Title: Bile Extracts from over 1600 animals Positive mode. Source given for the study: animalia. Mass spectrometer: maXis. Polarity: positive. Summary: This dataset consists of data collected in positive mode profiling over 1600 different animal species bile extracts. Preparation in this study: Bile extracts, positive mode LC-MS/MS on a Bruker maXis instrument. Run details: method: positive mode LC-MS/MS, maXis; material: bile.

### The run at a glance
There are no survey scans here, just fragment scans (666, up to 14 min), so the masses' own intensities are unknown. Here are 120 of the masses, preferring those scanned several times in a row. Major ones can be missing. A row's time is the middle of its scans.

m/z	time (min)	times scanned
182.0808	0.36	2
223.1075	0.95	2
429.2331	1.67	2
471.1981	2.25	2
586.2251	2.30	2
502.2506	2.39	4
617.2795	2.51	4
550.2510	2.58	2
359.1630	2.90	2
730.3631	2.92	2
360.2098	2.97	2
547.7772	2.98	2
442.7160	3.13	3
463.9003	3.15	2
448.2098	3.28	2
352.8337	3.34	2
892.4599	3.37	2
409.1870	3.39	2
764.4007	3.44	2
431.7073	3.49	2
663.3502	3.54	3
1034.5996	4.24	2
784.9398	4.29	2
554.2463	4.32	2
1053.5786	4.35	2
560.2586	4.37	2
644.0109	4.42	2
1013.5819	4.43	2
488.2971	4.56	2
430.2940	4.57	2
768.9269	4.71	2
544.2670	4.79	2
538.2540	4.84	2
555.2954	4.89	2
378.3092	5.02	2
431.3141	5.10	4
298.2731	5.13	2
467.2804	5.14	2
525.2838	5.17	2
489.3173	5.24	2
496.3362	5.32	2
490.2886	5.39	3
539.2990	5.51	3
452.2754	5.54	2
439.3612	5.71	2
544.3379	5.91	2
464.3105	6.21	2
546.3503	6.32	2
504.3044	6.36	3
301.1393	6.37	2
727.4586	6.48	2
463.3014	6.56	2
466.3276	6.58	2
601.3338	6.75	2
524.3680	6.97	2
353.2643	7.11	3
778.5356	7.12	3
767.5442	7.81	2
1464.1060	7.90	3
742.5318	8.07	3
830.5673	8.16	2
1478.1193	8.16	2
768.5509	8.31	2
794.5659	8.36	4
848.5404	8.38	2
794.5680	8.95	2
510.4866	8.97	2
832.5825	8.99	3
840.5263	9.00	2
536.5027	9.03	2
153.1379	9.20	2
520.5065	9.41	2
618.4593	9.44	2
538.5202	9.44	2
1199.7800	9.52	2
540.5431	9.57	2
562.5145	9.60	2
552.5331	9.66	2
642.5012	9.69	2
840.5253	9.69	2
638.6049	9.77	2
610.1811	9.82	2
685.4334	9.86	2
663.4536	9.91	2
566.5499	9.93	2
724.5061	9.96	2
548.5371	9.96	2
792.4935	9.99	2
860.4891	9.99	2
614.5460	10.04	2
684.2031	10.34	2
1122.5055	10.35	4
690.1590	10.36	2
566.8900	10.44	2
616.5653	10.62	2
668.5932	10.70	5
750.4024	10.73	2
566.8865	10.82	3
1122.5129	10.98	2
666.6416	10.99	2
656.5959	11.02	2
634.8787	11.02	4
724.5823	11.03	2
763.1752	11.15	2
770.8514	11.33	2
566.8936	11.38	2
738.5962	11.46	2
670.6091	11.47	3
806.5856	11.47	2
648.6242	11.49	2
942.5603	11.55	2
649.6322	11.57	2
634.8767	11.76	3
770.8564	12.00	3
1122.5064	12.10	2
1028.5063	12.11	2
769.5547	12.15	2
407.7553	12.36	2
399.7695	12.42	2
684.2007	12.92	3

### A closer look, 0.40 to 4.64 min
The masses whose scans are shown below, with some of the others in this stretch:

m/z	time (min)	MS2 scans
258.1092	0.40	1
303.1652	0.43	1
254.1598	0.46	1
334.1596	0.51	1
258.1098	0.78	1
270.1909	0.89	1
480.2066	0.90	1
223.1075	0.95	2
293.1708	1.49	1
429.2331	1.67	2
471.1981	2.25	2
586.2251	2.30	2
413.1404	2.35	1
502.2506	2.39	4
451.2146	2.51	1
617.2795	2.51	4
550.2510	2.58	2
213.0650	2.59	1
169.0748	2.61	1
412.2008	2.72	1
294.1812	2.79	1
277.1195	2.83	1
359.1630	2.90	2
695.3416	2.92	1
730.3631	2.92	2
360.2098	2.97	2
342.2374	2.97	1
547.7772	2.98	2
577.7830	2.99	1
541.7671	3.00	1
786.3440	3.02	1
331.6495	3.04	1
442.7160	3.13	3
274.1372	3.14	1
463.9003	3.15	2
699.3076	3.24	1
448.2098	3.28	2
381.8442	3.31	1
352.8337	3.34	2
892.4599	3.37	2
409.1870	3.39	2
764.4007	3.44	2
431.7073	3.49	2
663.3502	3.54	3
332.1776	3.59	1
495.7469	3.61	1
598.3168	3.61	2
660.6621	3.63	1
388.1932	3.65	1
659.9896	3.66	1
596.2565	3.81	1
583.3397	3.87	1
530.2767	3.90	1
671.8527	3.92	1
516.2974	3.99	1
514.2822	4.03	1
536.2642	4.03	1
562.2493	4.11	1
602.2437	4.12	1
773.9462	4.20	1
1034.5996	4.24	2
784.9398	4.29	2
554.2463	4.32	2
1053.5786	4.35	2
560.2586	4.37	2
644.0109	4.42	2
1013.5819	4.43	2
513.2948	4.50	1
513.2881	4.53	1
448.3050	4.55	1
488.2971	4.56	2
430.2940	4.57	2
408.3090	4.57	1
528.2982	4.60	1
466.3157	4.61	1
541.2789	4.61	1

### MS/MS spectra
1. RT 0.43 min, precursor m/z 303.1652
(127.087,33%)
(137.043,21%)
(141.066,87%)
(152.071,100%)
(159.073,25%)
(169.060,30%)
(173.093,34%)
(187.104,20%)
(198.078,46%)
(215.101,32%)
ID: Best ion formula, uncertain: C12H23N4O5+. The call may need more than this one scan.
Peak assignments: m/z 127.087 C6H11N2O+; m/z 137.043 C4H9O5+; m/z 141.066 C6H9N2O2+; m/z 152.071 C8H10NO2+; m/z 169.060 C7H9N2O3+; m/z 215.101 C9H15N2O4+ loss of C3H8N2O

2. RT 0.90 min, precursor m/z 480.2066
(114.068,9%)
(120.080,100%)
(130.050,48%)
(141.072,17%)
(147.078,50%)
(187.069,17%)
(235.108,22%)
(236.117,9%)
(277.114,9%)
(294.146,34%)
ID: Small ions: 120.080 C8H10N+. Possible markers: 120.080 (phenylalanine immonium).

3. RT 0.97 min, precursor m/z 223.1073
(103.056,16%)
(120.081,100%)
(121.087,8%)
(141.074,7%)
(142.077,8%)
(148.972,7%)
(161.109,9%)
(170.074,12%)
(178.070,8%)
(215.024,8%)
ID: Likely formula C11H14N2O3 ([M+H]+, ion C11H15N2O3+).
Peak assignments: m/z 120.081 C8H10N+

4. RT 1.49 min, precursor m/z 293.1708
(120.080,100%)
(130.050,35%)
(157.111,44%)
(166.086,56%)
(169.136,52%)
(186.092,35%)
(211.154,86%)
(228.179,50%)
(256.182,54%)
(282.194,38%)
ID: Not annotated.

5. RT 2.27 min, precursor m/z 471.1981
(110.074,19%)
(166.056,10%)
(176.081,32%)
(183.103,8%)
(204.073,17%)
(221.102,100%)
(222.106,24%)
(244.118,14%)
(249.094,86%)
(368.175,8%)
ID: Best ion formula, uncertain: C22H27N6O6+. Class: Polypeptides.
Peak assignments: m/z 176.081 C9H10N3O+; m/z 204.073 C5H10N5O4+
Ranked candidates for C22H26N6O6 [M+H]+: 12% O=C(O)CNC(=O)C(Cc1ccccc1)NC(=O)C(Cc1cnc[nH]1)NC(=O)C1CCC(=O)N1 (in silico); 88% other

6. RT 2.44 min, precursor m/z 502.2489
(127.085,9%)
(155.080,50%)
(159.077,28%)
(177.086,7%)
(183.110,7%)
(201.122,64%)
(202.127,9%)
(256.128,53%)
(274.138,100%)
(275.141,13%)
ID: Likely formula C21H35N5O9 ([M+H]+, ion C21H36N5O9+). Class: Polypeptides.
Peak assignments: m/z 155.080 C7H11N2O2+; m/z 159.077 C6H11N2O3+; m/z 177.086 C6H13N2O4+; m/z 201.122 C9H17N2O3+; m/z 256.128 C11H18N3O4+; m/z 274.138 C11H20N3O5+
Ranked candidates for C21H35N5O9 [M+H]+: 7% CC(C)CC(NC(=O)C(N)CC(=O)O)C(=O)N1CCCC1C(=O)NCC(=O)NC(C(=O)O)C(C)O (in silico); 4% CCC(C)C(NC(=O)C(N)CC(=O)O)C(=O)N1CCCC1C(=O)NCC(=O)NC(C(=O)O)C(C)O (in silico); 89% other

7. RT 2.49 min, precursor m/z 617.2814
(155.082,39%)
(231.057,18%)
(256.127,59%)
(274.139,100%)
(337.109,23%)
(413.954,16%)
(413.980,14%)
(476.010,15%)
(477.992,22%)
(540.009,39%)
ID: Unknown.

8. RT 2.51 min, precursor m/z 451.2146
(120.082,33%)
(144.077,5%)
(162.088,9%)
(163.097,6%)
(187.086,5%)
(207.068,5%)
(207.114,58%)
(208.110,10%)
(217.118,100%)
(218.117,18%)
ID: Likely formula C21H30N4O7 ([M+H]+, ion C21H31N4O7+). Class: Polypeptides.
Peak assignments: m/z 144.077 C5H10N3O2+; m/z 162.088 C5H12N3O3+; m/z 187.086 C11H11N2O+; m/z 208.110 C15H14N+; m/z 217.118 C9H17N2O4+; m/z 218.117 C13H16NO2+
Ranked candidates for C21H30N4O7 [M+H]+: 21% CC(O)C(NC(=O)C1CCCN1C(=O)C(Cc1ccccc1)NC(=O)C(N)CO)C(=O)O (in silico); 79% other

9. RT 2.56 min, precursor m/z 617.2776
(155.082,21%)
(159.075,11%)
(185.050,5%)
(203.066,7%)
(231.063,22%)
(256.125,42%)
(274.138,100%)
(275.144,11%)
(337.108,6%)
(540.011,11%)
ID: Likely formula C25H40N6O12 ([M+H]+, ion C25H41N6O12+). Class: Polypeptides.
Peak assignments: m/z 256.125 C6H18N5O6+; m/z 274.138 C11H20N3O5+

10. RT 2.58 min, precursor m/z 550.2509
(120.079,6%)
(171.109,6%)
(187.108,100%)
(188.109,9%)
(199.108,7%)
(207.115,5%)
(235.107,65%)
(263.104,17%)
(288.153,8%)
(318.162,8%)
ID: Likely formula C25H35N5O9 ([M+H]+, ion C25H36N5O9+). Class: Polypeptides.
Peak assignments: m/z 120.079 C8H10N+; m/z 187.108 C8H15N2O3+; m/z 199.108 C9H15N2O3+; m/z 207.115 C16H15+; m/z 235.107 C12H15N2O3+; m/z 288.153 C12H22N3O5+; m/z 318.162 C8H24N5O8+
Ranked candidates for C25H35N5O9 [M+H]+: 21% CC(NC(=O)C1CCCN1C(=O)C(NC(=O)C(Cc1ccccc1)NC(=O)C(N)CC(=O)O)C(C)O)C(=O)O (in silico); 79% other

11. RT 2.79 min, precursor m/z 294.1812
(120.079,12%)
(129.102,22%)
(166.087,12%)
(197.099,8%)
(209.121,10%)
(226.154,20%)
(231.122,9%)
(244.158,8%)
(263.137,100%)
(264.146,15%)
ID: Tentative formulas, best first: C15H24N3O3+ 0.12.

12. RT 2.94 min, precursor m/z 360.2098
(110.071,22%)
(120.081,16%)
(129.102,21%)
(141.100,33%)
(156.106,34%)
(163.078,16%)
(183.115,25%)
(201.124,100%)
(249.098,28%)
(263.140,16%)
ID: Composition C16H30N3O6+; not identified further. A better scan would help confirm this.

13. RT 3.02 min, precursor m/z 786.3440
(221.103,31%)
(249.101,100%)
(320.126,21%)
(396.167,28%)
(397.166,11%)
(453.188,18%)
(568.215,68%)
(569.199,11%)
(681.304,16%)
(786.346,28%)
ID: Best ion formula, uncertain: C40H48N7O10+.
Peak assignments: m/z 249.101 C16H13N2O+; m/z 681.304 C37H41N6O7+; m/z 786.346 C40H48N7O10+ (precursor)
Ranked candidates for C40H44N6O10 [M+NH4]+: 15% Cc1cc(C(NC(=O)CCOCCOCCOCCOCCNc2cccc3c2C(=O)N(C2CCC(=O)NC2=O)C3=O)c2cccnc2)c(O)c2ncccc12; 85% other

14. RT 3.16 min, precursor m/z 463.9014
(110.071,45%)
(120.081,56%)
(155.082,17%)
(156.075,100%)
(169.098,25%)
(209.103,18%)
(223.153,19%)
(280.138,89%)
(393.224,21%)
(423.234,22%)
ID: Small ions: 120.081 C8H10N+. Possible markers: 120.081 (phenylalanine immonium).

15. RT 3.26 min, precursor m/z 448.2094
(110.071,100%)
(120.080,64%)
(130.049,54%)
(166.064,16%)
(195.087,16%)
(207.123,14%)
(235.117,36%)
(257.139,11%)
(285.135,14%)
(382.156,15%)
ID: Tentative formulas, best first: C19H34N3O7S+ 0.10.

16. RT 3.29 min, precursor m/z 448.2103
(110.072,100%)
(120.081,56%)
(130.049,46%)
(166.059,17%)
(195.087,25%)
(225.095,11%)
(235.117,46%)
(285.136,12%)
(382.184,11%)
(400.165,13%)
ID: Tentative formulas, best first: C19H34N3O7S+ 0.10. Small ions: 130.049 C5H8NO3+, 120.081 C8H10N+. Possible markers: 120.081 (phenylalanine immonium).

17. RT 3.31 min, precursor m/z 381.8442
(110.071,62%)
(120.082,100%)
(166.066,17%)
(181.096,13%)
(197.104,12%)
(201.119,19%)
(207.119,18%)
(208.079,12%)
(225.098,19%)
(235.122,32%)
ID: Small ions: 120.082 C8H10N+. Possible markers: 120.082 (phenylalanine immonium).

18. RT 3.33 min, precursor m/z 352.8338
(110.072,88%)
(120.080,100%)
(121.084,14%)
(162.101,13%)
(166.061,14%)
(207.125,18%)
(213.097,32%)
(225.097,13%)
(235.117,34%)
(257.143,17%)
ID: Small ions: 120.080 C8H10N+. Possible markers: 120.080 (phenylalanine immonium).

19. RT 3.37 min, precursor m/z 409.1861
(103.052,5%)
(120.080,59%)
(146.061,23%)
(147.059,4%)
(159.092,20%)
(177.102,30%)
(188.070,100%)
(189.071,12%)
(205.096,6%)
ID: Likely formula C22H24N4O4 ([M+H]+, ion C22H25N4O4+).
Peak assignments: m/z 120.080 C8H10N+; m/z 146.061 C9H8NO+; m/z 159.092 C10H11N2+; m/z 177.102 C10H13N2O+; m/z 188.070 C11H10NO2+; m/z 205.096 C11H13N2O2+
Ranked candidates for C22H24N4O4 [M+H]+: 45% NCC(=O)NC(Cc1ccccc1)C(=O)NC(Cc1c[nH]c2ccccc12)C(=O)O; 27% NC(Cc1ccccc1)C(=O)NCC(=O)NC(Cc1c[nH]c2ccccc12)C(=O)O; 28% other

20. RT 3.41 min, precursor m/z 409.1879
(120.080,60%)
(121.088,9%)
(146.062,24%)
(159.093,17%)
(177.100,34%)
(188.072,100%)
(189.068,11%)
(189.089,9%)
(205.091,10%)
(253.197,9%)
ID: Best ion formula, uncertain: C22H25N4O4+.

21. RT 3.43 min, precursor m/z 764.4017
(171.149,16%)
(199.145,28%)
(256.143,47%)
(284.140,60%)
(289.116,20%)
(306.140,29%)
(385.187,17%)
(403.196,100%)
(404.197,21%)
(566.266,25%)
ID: [M+H]+ of C39H53N7O9; probably CC(C)C(N)C(=O)NC(C(=O)NC(Cc1ccc(O)cc1)C(=O)N1CCCC1C(=O)NC(Cc1c[nH]c2ccccc12)C(=O)NC(C(=O)O)C(C)O)C(C)C or a near isomer. Class: Polypeptides.
Peak assignments: m/z 171.149 C9H19N2O+; m/z 199.145 C10H19N2O2+; m/z 256.143 C15H18N3O+; m/z 289.116 C15H17N2O4+; m/z 306.140 C10H20N5O6+

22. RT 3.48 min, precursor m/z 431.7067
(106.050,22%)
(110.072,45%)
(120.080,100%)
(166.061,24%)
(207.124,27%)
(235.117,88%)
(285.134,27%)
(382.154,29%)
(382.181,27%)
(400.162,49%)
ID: Small ions: 120.080 C8H10N+, 106.050 C3H8NO3+. Possible markers: 120.080 (phenylalanine immonium).

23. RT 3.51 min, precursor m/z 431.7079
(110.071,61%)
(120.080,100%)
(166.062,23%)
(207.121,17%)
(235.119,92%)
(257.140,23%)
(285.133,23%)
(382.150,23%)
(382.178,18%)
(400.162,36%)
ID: Small ions: 120.080 C8H10N+. Possible markers: 120.080 (phenylalanine immonium).

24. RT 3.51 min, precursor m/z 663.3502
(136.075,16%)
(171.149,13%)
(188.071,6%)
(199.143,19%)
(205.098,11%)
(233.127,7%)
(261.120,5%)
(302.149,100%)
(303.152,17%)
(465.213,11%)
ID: [M+H]+ of C35H46N6O7; probably Tynorphin, CC(C)C(N)C(=O)NC(C(=O)NC(Cc1ccc(O)cc1)C(=O)N1CCCC1C(=O)NC(Cc1c[nH]c2ccccc12)C(=O)O)C(C)C or a near isomer. Class: Polypeptides.
Peak assignments: m/z 136.075 C8H10NO+; m/z 171.149 C9H19N2O+; m/z 188.071 C11H10NO2+; m/z 199.143 C10H19N2O2+; m/z 233.127 C13H17N2O2+; m/z 302.149 C16H20N3O3+; m/z 465.213 C25H29N4O5+

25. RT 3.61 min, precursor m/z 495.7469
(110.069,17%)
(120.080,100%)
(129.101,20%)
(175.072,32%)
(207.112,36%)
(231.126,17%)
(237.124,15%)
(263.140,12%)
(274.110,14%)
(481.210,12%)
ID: Small ions: 120.080 C8H10N+. Possible markers: 120.080 (phenylalanine immonium).

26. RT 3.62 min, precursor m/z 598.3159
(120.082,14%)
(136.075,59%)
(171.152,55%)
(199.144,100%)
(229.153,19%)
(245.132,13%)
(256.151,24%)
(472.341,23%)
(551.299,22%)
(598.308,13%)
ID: Small ions: 120.082 C8H10N+.

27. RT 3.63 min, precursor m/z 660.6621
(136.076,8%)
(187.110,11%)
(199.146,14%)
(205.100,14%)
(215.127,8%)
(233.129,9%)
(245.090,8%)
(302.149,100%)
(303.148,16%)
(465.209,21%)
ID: Small ions: 136.076 C8H10NO+.

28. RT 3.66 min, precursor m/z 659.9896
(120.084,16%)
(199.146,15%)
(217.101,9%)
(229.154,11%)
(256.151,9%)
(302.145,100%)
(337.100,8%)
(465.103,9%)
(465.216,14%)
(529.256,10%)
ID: No annotation.

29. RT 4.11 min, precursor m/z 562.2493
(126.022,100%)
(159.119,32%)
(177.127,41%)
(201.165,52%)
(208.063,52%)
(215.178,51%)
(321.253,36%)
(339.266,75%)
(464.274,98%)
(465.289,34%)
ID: Composition C26H44NO8S2+; not identified further. Class: Steroids and steroid derivatives.
Peak assignments: m/z 126.022 C2H8NO3S+; m/z 159.119 C9H19S+; m/z 177.127 C12H17O+; m/z 201.165 C12H25S+; m/z 208.063 C7H14NO4S+; m/z 215.178 C16H23+; m/z 339.266 C24H35O+

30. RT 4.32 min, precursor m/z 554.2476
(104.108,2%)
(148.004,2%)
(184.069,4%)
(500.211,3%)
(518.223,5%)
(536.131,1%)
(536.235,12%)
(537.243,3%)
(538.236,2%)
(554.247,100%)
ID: Best ion formula, uncertain: C29H36N3O8+. A better scan would help confirm this.
Peak assignments: m/z 104.108 C5H14NO+; m/z 518.223 C29H32N3O6+ loss of 2 H2O; m/z 536.235 C29H34N3O7+ loss of H2O; m/z 554.247 C29H36N3O8+ (precursor)

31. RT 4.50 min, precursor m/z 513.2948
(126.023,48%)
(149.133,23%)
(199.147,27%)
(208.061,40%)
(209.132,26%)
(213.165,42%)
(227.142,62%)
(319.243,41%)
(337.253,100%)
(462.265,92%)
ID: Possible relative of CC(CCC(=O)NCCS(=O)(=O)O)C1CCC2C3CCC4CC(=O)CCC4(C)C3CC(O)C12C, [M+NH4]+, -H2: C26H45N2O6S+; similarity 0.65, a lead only.

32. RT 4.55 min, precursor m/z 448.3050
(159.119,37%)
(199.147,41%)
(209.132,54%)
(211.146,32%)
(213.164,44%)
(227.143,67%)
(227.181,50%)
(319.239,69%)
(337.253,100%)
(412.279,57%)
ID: [M+H-H2O]+, C26H43NO6, CC(CCC(=O)NCC(=O)O)C1CCC2C3C(O)CC4CC(O)CCC4(C)C3CC(O)C12C, glycocholic acid [level 2]. (Lipids and lipid-like molecules > Steroids and steroid derivatives).
Peak assignments: m/z 199.147 C15H19+; m/z 209.132 C16H17+; m/z 211.146 C16H19+; m/z 213.164 C16H21+; m/z 227.143 C16H19O+; m/z 319.239 C24H31+; m/z 337.253 C24H33O+

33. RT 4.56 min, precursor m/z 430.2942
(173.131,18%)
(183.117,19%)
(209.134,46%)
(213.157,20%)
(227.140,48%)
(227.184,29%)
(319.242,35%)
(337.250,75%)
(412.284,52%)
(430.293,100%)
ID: Likely glycocholic acid, CC(CCC(=O)NCC(=O)O)C1CCC2C3C(O)CC4CC(O)CCC4(C)C3CC(O)C12C (C26H43NO6, [M+H-2H2O]+).

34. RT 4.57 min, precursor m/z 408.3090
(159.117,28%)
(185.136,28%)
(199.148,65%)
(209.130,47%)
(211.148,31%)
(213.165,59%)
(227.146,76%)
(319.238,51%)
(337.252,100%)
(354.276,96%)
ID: Likely formula C24H41NO4 ([M+H]+, ion C24H42NO4+). Class: Steroids and steroid derivatives.
Peak assignments: m/z 159.117 C12H15+; m/z 199.148 C15H19+; m/z 209.130 C16H17+; m/z 211.148 C16H19+; m/z 319.238 C24H31+; m/z 337.252 C24H33O+; m/z 354.276 C24H36NO+ loss of 3 H2O
Ranked candidates for C24H41NO4 [M+H]+: 45% CC(CCC(N)=O)C1CCC2C3C(O)CC4CC(O)CCC4(C)C3CC(O)C12C; 5% CC(CCC(=O)O)C1CCC2C3C(O)CC4CC(N)CCC4(C)C3CC(O)C12C; 50% other

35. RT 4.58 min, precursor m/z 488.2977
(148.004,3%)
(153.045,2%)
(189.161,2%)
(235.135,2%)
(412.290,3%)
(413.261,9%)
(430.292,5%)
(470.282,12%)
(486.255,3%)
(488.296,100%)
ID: Composition C26H43NNaO6+; not identified further.

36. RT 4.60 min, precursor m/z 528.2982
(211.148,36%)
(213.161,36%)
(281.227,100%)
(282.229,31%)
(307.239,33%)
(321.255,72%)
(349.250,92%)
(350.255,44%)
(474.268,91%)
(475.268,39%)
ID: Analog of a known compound (CC(CC(=O)NCCS(=O)(=O)O)C1CCC2C3C(O)CC4CC(O)CCC4(C)C3CC(O)C12C); mass difference +26.0157, +C2H2. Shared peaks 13, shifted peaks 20. Ion C27H46NO7S+, neutral C27H45NO7S. Reads as C2H2 more (two carbons and a double bond). The formula is firmer than the structure.
Peak assignments: m/z 211.148 C16H19+; m/z 213.161 C16H21+; m/z 321.255 C24H33+; m/z 349.250 C25H33O+; m/z 474.268 C27H40NO4S+ loss of 3 H2O; m/z 475.268 C24H43O7S+ loss of C3H3N

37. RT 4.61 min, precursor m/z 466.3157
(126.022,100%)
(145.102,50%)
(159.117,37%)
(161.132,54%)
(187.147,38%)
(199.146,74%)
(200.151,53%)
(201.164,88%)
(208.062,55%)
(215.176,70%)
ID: Composition C26H44NO6+; not identified further. A better scan would help confirm this.

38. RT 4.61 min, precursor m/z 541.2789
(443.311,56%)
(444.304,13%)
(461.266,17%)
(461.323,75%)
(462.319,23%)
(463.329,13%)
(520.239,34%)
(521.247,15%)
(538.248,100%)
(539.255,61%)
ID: Best ion formula, uncertain: C26H46NaO8S+. Much of the strong signal is not assigned to this ion.

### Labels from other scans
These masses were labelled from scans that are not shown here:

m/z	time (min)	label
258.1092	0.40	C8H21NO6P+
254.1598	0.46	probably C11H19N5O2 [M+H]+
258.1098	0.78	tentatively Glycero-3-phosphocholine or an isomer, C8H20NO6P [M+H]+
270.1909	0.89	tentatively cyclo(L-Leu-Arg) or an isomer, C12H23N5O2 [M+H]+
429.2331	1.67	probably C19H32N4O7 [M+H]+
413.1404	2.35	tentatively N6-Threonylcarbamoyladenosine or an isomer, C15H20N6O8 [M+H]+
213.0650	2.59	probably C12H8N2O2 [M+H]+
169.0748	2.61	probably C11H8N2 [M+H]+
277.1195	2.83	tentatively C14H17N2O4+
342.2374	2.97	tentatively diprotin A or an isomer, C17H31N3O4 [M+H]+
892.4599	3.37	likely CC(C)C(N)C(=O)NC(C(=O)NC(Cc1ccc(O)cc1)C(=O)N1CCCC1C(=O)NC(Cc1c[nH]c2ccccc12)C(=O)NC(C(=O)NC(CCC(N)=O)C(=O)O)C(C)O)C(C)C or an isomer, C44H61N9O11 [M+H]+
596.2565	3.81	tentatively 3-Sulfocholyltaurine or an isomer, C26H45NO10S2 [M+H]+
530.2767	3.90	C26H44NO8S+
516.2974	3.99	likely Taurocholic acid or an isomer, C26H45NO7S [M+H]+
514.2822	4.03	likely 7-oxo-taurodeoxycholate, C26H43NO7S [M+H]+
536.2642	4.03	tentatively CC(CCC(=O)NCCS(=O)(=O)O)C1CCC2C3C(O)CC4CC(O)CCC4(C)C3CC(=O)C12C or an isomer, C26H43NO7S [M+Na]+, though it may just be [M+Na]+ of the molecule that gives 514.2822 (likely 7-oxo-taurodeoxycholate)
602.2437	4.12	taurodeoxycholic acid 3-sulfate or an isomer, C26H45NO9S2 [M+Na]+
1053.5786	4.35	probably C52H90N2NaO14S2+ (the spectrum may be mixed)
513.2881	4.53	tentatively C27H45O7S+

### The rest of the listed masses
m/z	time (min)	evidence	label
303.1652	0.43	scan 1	tentatively C12H23N4O5+
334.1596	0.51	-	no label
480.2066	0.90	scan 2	no label
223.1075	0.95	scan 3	probably C11H14N2O3 [M+H]+
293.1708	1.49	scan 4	no label
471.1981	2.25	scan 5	tentatively C22H27N6O6+
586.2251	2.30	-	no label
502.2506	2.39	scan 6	probably C21H35N5O9 [M+H]+
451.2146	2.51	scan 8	probably C21H30N4O7 [M+H]+
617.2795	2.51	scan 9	probably C25H40N6O12 [M+H]+
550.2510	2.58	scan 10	probably C25H35N5O9 [M+H]+
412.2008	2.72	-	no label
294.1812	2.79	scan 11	no label
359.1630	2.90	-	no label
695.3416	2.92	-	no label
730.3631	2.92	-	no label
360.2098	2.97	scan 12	probably C16H30N3O6+
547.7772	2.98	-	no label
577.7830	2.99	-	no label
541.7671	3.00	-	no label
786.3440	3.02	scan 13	tentatively C40H48N7O10+
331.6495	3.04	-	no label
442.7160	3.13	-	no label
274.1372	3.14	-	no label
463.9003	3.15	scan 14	no label
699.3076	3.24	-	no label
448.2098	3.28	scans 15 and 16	no label
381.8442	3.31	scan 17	no label
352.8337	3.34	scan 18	no label
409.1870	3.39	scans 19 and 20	probably C22H24N4O4 [M+H]+
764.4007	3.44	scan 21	likely CC(C)C(N)C(=O)NC(C(=O)NC(Cc1ccc(O)cc1)C(=O)N1CCCC1C(=O)NC(Cc1c[nH]c2ccccc12)C(=O)NC(C(=O)O)C(C)O)C(C)C or an isomer, C39H53N7O9 [M+H]+
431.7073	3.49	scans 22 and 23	no label
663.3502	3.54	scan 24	likely Tynorphin or an isomer, C35H46N6O7 [M+H]+
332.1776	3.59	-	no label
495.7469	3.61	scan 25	no label
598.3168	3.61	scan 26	no label
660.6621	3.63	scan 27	no label
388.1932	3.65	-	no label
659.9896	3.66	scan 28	no label
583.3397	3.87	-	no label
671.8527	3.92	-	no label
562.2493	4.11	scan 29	C26H44NO8S2+
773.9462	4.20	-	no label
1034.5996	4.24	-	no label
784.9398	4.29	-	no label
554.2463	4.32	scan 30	tentatively C29H36N3O8+
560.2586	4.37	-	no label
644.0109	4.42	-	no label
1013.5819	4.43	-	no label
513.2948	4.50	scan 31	no label
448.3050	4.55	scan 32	putatively glycocholic acid, C26H43NO6 [M+H-H2O]+
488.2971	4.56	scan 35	probably C26H43NNaO6+
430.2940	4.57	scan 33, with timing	likely glycocholic acid, C26H43NO6 [M+H-2H2O]+, though it may just be [M+Na]+ of the molecule that gives 408.3090 (C24H41NO4)
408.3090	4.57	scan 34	probably C24H41NO4 [M+H]+
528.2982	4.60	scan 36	C27H46NO7S+
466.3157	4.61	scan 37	probably C26H44NO6+
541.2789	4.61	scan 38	tentatively C26H46NaO8S+ (the spectrum may be mixed)